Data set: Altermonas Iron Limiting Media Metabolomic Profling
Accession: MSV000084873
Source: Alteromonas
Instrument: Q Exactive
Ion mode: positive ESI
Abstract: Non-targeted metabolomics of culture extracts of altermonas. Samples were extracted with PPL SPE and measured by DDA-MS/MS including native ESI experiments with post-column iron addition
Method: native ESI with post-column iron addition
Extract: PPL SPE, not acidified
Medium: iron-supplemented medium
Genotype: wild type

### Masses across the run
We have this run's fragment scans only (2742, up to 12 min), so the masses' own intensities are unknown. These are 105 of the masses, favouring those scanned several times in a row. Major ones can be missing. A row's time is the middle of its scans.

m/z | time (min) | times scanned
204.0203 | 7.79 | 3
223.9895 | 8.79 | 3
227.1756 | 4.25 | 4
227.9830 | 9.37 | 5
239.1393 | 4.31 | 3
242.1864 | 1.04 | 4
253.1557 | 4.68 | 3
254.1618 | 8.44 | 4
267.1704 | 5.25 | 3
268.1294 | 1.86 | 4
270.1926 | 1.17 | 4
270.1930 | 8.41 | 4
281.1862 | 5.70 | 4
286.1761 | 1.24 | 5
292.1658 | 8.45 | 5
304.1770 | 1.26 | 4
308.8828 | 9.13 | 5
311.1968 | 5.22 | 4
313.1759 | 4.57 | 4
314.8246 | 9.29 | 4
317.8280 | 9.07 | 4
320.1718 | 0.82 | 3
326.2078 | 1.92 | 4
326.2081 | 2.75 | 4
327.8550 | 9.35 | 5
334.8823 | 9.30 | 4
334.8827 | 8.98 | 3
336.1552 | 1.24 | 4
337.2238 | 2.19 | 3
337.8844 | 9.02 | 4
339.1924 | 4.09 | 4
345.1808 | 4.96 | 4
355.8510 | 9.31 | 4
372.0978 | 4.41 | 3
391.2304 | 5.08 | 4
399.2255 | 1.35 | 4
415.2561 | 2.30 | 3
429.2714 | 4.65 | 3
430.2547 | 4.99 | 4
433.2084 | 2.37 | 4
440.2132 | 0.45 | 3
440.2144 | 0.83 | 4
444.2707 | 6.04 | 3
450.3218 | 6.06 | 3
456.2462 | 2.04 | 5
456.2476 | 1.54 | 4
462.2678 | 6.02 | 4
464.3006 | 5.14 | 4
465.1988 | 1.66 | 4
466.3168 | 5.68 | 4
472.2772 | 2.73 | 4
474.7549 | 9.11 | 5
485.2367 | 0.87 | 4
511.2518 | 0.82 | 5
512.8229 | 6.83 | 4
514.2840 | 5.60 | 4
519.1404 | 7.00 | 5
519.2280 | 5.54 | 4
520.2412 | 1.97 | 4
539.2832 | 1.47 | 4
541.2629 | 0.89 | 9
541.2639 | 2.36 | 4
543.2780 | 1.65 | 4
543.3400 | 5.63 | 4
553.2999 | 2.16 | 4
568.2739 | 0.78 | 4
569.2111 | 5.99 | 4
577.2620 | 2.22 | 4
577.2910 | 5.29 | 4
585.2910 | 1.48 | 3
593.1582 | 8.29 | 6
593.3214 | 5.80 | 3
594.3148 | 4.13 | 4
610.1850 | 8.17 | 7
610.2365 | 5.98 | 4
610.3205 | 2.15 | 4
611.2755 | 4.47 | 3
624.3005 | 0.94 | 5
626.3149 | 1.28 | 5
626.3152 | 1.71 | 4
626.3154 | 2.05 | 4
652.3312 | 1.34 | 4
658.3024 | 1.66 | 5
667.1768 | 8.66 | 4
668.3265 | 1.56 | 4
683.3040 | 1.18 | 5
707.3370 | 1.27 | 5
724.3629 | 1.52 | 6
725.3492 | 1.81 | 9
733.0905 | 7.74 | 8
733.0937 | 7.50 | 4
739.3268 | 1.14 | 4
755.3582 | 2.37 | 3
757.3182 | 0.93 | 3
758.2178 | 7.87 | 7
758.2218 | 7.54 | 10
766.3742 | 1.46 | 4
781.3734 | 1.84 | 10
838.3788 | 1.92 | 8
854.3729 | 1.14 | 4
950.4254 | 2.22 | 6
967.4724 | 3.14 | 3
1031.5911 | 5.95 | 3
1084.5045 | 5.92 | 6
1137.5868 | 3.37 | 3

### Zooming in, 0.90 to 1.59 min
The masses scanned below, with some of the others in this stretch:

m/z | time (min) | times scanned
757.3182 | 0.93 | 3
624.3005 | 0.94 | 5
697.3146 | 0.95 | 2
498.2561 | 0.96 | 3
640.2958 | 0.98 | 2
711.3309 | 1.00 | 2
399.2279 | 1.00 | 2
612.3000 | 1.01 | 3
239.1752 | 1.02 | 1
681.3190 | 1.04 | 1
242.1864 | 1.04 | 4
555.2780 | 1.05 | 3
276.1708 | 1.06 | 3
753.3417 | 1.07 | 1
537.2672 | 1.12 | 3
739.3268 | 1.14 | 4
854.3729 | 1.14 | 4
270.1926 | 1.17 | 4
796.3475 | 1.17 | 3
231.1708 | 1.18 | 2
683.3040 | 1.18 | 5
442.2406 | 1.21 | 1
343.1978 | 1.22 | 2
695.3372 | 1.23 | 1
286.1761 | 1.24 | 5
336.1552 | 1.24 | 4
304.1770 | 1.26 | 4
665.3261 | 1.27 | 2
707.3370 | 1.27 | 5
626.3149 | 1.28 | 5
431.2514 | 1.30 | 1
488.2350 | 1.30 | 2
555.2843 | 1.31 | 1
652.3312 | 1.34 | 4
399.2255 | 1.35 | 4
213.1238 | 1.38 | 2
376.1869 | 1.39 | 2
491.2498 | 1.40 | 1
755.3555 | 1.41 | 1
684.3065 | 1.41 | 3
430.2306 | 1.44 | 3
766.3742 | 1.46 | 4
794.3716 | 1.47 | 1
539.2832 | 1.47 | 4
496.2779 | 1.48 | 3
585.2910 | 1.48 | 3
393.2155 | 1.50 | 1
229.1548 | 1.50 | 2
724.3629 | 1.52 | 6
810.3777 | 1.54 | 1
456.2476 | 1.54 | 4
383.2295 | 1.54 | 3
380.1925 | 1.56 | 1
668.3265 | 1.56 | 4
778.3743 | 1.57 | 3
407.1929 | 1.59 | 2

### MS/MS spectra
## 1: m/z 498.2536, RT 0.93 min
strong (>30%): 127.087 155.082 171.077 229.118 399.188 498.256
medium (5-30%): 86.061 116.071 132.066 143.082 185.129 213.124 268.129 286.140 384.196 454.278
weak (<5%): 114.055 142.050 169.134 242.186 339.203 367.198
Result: Small ions: 171.077 C7H11N2O3+, 155.082 C7H11N2O2+, 143.082 C6H11N2O2+, 132.066 C5H10NO3+, 127.087 C6H11N2O+, 116.071 C5H10NO2+, 86.061 C4H8NO+. Formula: undetermined. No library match.

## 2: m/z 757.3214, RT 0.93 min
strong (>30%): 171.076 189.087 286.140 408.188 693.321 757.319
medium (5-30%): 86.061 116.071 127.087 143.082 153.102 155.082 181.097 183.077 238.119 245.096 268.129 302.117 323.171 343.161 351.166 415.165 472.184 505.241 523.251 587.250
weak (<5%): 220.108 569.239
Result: Small ions: 171.076 C7H11N2O3+, 155.082 C7H11N2O2+, 153.102 C8H13N2O+, 143.082 C6H11N2O2+, 127.087 C6H11N2O+, 116.071 C5H10NO2+, 86.061 C4H8NO+. Formula: undetermined. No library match.

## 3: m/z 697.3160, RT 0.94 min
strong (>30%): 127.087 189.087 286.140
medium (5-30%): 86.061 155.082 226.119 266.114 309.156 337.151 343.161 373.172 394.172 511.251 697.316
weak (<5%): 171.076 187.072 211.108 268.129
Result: Best ion formula, uncertain: C29H45N8O12+.
Peak formulas, by exact mass:
86.061 = C4H8NO+
127.087 = C6H11N2O+
155.082 = C7H11N2O2+
171.076 = C7H11N2O3+
187.072 = C7H11N2O4+
189.087 = C7H13N2O4+
211.108 = C10H15N2O3+
226.119 = C10H16N3O3+
266.114 = C12H16N3O4+
268.129 = C12H18N3O4+
286.140 = C12H20N3O5+
309.156 = C14H21N4O4+
697.316 = C29H45N8O12+ (precursor)

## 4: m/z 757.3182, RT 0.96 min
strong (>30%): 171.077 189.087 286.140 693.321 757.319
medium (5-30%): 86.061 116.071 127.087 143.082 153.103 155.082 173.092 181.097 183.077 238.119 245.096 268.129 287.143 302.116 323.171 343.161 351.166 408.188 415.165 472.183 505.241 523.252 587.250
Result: Small ions: 173.092 C7H13N2O3+, 171.077 C7H11N2O3+, 155.082 C7H11N2O2+, 153.103 C8H13N2O+, 143.082 C6H11N2O2+, 127.087 C6H11N2O+, 116.071 C5H10NO2+, 86.061 C4H8NO+. Formula: undetermined. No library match.

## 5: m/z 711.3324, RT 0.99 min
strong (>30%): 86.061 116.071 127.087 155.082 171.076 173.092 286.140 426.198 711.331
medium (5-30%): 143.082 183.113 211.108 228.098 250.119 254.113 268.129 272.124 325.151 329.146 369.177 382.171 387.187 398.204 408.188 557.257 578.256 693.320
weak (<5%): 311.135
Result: Best ion formula, uncertain: C30H47N8O12+.
Candidates for C30H46N8O12 [M+H]+, with the chance of each:
CC(O)C(NC(=O)CNC(=O)C1CC(O)CN1C(=O)C1CCCN1C(=O)CN)C(=O)N1CC(O)CC1C(=O)NCC(=O)N1CCCC1C(=O)O (in silico): 10%
other: 90%
Peak formulas, by exact mass:
86.061 = C4H8NO+
116.071 = C5H10NO2+
127.087 = C6H11N2O+
143.082 = C6H11N2O2+
155.082 = C7H11N2O2+
171.076 = C7H11N2O3+
173.092 = C7H13N2O3+
183.113 = C9H15N2O2+
211.108 = C10H15N2O3+
228.098 = C9H14N3O4+
250.119 = C12H16N3O3+
254.113 = C11H16N3O4+
268.129 = C12H18N3O4+
272.124 = C11H18N3O5+
286.140 = C12H20N3O5+
398.204 = C17H28N5O6+
557.257 = C23H37N6O10+
578.256 = C25H36N7O9+
693.320 = C30H45N8O11+
711.331 = C30H47N8O12+ (precursor)

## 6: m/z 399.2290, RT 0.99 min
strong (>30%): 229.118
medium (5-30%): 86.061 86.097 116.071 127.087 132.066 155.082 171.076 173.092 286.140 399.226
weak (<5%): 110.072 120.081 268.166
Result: Small ions: 173.092 C7H13N2O3+, 171.076 C7H11N2O3+, 155.082 C7H11N2O2+, 132.066 C5H10NO3+, 127.087 C6H11N2O+, 116.071 C5H10NO2+, 86.097 C5H12N+, 86.061 C4H8NO+. Candidate ion formulas, none certain: C23H31N2O4+, score 0.13. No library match.

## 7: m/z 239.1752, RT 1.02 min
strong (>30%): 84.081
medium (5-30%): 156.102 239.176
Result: C13H23N2O2+; most likely C13H22N2O2 as [M+H]+. No structure assigned.
Peak formulas, by exact mass:
84.081 = C5H10N+
156.102 = C8H14NO2+
239.176 = C13H23N2O2+ (precursor)

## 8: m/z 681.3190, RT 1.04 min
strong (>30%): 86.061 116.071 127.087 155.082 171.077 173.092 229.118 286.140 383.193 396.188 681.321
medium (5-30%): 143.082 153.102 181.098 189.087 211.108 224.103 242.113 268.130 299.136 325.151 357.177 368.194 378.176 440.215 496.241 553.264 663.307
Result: Best ion formula, uncertain: C29H45N8O11+. This scan alone may not settle the call.
Peak formulas, by exact mass:
86.061 = C4H8NO+
116.071 = C5H10NO2+
127.087 = C6H11N2O+
143.082 = C6H11N2O2+
153.102 = C8H13N2O+
155.082 = C7H11N2O2+
171.077 = C7H11N2O3+
173.092 = C7H13N2O3+
181.098 = C9H13N2O2+
189.087 = C7H13N2O4+
211.108 = C10H15N2O3+
224.103 = C10H14N3O3+
229.118 = C10H17N2O4+
242.113 = C10H16N3O4+
268.130 = C12H18N3O4+
286.140 = C12H20N3O5+
368.194 = C16H26N5O5+
496.241 = C22H34N5O8+
681.321 = C29H45N8O11+ (precursor)

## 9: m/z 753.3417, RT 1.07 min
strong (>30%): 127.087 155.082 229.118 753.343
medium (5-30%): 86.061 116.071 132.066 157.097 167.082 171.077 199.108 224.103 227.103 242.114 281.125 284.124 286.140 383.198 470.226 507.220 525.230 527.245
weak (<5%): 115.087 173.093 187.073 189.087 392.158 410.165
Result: Small ions: 171.077 C7H11N2O3+, 167.082 C8H11N2O2+, 157.097 C7H13N2O2+, 155.082 C7H11N2O2+, 132.066 C5H10NO3+, 127.087 C6H11N2O+, 116.071 C5H10NO2+, 115.087 C5H11N2O+. Formula: undetermined. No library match.

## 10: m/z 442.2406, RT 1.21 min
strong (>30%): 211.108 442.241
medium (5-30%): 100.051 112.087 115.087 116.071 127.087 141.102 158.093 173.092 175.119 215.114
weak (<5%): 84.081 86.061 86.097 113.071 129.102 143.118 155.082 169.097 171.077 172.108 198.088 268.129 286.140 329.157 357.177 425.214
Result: Small ions: 173.092 C7H13N2O3+, 172.108 C7H14N3O2+, 171.077 C7H11N2O3+, 169.097 C8H13N2O2+, 158.093 C6H12N3O2+, 155.082 C7H11N2O2+, 143.118 C7H15N2O+, 141.102 C7H13N2O+, 129.102 C6H13N2O+, 127.087 C6H11N2O+, 116.071 C5H10NO2+, 115.087 C5H11N2O+, 113.071 C5H9N2O+, 112.087 C5H10N3+, 100.051 C3H6N3O+, 86.097 C5H12N+, 86.061 C4H8NO+, 84.081 C5H10N+. Formula: undetermined. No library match.

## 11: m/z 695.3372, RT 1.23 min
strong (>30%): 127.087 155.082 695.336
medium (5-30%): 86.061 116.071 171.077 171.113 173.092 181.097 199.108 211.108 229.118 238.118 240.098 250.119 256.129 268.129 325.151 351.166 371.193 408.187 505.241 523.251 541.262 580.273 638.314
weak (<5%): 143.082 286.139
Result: Small ions: 173.092 C7H13N2O3+, 171.113 C8H15N2O2+, 171.077 C7H11N2O3+, 155.082 C7H11N2O2+, 143.082 C6H11N2O2+, 127.087 C6H11N2O+, 116.071 C5H10NO2+, 86.061 C4H8NO+. Formula: undetermined. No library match.

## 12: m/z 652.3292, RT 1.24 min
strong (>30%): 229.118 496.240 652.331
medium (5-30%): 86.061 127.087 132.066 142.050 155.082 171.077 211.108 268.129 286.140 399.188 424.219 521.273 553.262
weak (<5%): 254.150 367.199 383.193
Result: C29H46N7O10+; most likely C29H45N7O10 as [M+H]+. No structure assigned.
Peak formulas, by exact mass:
86.061 = C4H8NO+
127.087 = C6H11N2O+
132.066 = C5H10NO3+
142.050 = C6H8NO3+
155.082 = C7H11N2O2+
171.077 = C7H11N2O3+
211.108 = C10H15N2O3+
229.118 = C10H17N2O4+
254.150 = C12H20N3O3+
268.129 = C12H18N3O4+
286.140 = C12H20N3O5+
367.199 = C17H27N4O5+
383.193 = C17H27N4O6+
399.188 = C17H27N4O7+
496.240 = C22H34N5O8+
521.273 = C24H37N6O7+
553.262 = C24H37N6O9+
652.331 = C29H46N7O10+ (precursor)

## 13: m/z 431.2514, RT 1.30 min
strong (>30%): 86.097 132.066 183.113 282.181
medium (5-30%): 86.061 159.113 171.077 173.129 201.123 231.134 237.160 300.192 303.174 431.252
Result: C19H35N4O7+; most likely C19H34N4O7 as [M+H]+. No structure assigned. Class: Carboxylic acids and derivatives.
Peak formulas, by exact mass:
86.061 = C4H8NO+
86.097 = C5H12N+
132.066 = C5H10NO3+
159.113 = C7H15N2O2+
171.077 = C7H11N2O3+
173.129 = C8H17N2O2+
183.113 = C9H15N2O2+
201.123 = C9H17N2O3+
231.134 = C10H19N2O4+
237.160 = C13H21N2O2+
282.181 = C14H24N3O3+
300.192 = C14H26N3O4+
431.252 = C19H35N4O7+ (precursor)

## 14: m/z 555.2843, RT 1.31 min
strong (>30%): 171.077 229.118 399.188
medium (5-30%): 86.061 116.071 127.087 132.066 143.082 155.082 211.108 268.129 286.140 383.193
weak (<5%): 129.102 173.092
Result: Small ions: 171.077 C7H11N2O3+, 155.082 C7H11N2O2+, 143.082 C6H11N2O2+, 132.066 C5H10NO3+, 127.087 C6H11N2O+, 116.071 C5H10NO2+, 86.061 C4H8NO+. Candidate ion formulas, none certain: C26H43N4O7S+, score 0.09. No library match.

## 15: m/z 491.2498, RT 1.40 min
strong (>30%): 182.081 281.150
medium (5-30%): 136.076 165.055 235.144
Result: Small ions: 136.076 C8H10NO+. Candidate ion formulas, none certain: C24H35N4O7+, score 0.13. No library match.

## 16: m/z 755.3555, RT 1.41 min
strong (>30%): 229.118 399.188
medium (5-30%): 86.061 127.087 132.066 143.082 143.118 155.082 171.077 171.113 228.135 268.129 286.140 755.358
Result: Small ions: 171.113 C8H15N2O2+, 171.077 C7H11N2O3+, 155.082 C7H11N2O2+, 143.118 C7H15N2O+, 143.082 C6H11N2O2+, 132.066 C5H10NO3+, 127.087 C6H11N2O+, 86.061 C4H8NO+. Candidate ion formulas, none certain: C31H55N4O17+, score 0.22. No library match.

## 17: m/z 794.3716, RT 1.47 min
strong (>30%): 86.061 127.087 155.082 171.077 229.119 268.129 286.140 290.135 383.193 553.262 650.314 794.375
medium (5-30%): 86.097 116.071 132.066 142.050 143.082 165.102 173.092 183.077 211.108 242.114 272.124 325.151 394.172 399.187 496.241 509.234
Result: Small ions: 173.092 C7H13N2O3+, 171.077 C7H11N2O3+, 165.102 C9H13N2O+, 155.082 C7H11N2O2+, 143.082 C6H11N2O2+, 142.050 C6H8NO3+, 132.066 C5H10NO3+, 127.087 C6H11N2O+, 116.071 C5H10NO2+, 86.097 C5H12N+, 86.061 C4H8NO+. Formula: undetermined. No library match.

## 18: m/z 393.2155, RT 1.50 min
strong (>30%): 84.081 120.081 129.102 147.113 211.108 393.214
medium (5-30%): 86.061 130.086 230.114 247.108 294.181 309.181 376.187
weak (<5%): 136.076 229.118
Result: C19H29N4O5+; most likely C19H28N4O5 as [M+H]+. No structure assigned.
Peak formulas, by exact mass:
84.081 = C5H10N+
86.061 = C4H8NO+
120.081 = C8H10N+
129.102 = C6H13N2O+
130.086 = C6H12NO2+
136.076 = C8H10NO+
147.113 = C6H15N2O2+
211.108 = C10H15N2O3+
229.118 = C10H17N2O4+
230.114 = C9H16N3O4+
247.108 = C13H15N2O3+
294.181 = C15H24N3O3+
309.181 = C16H25N2O4+
376.187 = C19H26N3O5+
393.214 = C19H29N4O5+ (precursor)

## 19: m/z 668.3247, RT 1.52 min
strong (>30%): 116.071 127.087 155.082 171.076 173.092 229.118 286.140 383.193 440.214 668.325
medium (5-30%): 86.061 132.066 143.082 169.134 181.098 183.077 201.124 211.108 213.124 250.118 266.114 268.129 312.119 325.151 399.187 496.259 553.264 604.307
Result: Small ions: 173.092 C7H13N2O3+, 171.076 C7H11N2O3+, 169.134 C9H17N2O+, 155.082 C7H11N2O2+, 143.082 C6H11N2O2+, 132.066 C5H10NO3+, 127.087 C6H11N2O+, 116.071 C5H10NO2+, 86.061 C4H8NO+. Candidate ion formulas, none certain: C28H50N3O15+, score 0.10. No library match.

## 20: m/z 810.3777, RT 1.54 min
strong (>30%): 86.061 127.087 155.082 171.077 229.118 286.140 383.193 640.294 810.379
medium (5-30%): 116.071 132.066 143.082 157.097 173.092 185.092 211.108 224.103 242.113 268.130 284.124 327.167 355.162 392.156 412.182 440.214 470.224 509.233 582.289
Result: Small ions: 173.092 C7H13N2O3+, 171.077 C7H11N2O3+, 157.097 C7H13N2O2+, 155.082 C7H11N2O2+, 143.082 C6H11N2O2+, 132.066 C5H10NO3+, 127.087 C6H11N2O+, 116.071 C5H10NO2+, 86.061 C4H8NO+. Formula: undetermined. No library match.

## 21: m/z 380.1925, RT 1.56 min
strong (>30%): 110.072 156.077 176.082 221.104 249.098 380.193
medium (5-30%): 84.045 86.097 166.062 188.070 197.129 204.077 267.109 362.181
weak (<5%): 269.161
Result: Best ion formula, uncertain: C17H26N5O5+.
Peak formulas, by exact mass:
84.045 = C4H6NO+
86.097 = C5H12N+
110.072 = C5H8N3+
156.077 = C6H10N3O2+
166.062 = C7H8N3O2+
176.082 = C9H10N3O+
188.070 = C11H10NO2+
197.129 = C10H17N2O2+
204.077 = C10H10N3O2+
221.104 = C10H13N4O2+
249.098 = C11H13N4O3+
267.109 = C11H15N4O4+
269.161 = C12H21N4O3+
380.193 = C17H26N5O5+ (precursor)

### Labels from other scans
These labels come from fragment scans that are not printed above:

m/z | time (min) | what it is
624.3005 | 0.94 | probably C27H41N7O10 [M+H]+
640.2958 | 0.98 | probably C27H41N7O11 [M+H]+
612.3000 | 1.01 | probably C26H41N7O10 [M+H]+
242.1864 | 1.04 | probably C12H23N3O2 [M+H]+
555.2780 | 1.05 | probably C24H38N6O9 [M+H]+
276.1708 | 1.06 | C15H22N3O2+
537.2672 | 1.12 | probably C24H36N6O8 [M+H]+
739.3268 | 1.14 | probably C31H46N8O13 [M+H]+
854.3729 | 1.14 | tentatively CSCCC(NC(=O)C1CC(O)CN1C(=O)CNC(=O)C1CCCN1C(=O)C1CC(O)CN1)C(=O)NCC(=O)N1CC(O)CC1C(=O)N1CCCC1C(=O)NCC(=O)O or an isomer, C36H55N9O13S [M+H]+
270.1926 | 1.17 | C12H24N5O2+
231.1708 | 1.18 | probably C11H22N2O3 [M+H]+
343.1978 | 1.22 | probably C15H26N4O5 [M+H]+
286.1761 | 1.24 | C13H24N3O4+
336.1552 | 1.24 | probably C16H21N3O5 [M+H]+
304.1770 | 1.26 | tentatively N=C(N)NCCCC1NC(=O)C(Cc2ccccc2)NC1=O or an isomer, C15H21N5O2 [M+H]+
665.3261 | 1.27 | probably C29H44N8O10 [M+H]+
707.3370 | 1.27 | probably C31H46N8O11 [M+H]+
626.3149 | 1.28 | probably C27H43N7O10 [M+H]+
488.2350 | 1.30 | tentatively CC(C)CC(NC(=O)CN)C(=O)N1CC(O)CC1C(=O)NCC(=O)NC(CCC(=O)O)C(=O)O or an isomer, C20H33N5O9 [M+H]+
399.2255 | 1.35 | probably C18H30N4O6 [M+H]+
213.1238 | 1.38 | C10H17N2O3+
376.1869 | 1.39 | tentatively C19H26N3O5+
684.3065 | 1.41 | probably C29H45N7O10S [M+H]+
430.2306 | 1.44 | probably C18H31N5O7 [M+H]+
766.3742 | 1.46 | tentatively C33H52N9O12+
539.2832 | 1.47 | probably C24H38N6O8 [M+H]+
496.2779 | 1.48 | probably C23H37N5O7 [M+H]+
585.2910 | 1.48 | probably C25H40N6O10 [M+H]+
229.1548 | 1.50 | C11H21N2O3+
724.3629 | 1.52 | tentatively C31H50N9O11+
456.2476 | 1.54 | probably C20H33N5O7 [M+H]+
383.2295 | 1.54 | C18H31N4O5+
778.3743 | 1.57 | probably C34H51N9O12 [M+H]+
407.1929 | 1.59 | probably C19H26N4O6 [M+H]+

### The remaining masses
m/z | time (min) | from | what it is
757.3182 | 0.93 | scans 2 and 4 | unknown
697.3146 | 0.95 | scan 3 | tentatively C29H45N8O12+
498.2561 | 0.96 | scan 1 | unknown
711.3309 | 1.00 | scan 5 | tentatively C30H47N8O12+
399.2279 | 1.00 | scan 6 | unknown
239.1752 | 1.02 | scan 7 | probably C13H22N2O2 [M+H]+
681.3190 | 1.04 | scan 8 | tentatively C29H45N8O11+
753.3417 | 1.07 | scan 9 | unknown
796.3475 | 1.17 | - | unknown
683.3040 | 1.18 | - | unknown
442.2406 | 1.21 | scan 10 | unknown
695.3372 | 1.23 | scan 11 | unknown
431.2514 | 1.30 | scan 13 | probably C19H34N4O7 [M+H]+
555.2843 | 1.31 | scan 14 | unknown
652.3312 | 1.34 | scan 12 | probably C29H45N7O10 [M+H]+
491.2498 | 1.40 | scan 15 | unknown
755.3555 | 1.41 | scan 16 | unknown
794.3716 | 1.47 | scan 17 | unknown
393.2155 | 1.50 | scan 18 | probably C19H28N4O5 [M+H]+
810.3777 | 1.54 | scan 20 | unknown
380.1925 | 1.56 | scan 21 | tentatively C17H26N5O5+
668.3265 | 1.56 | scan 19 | unknown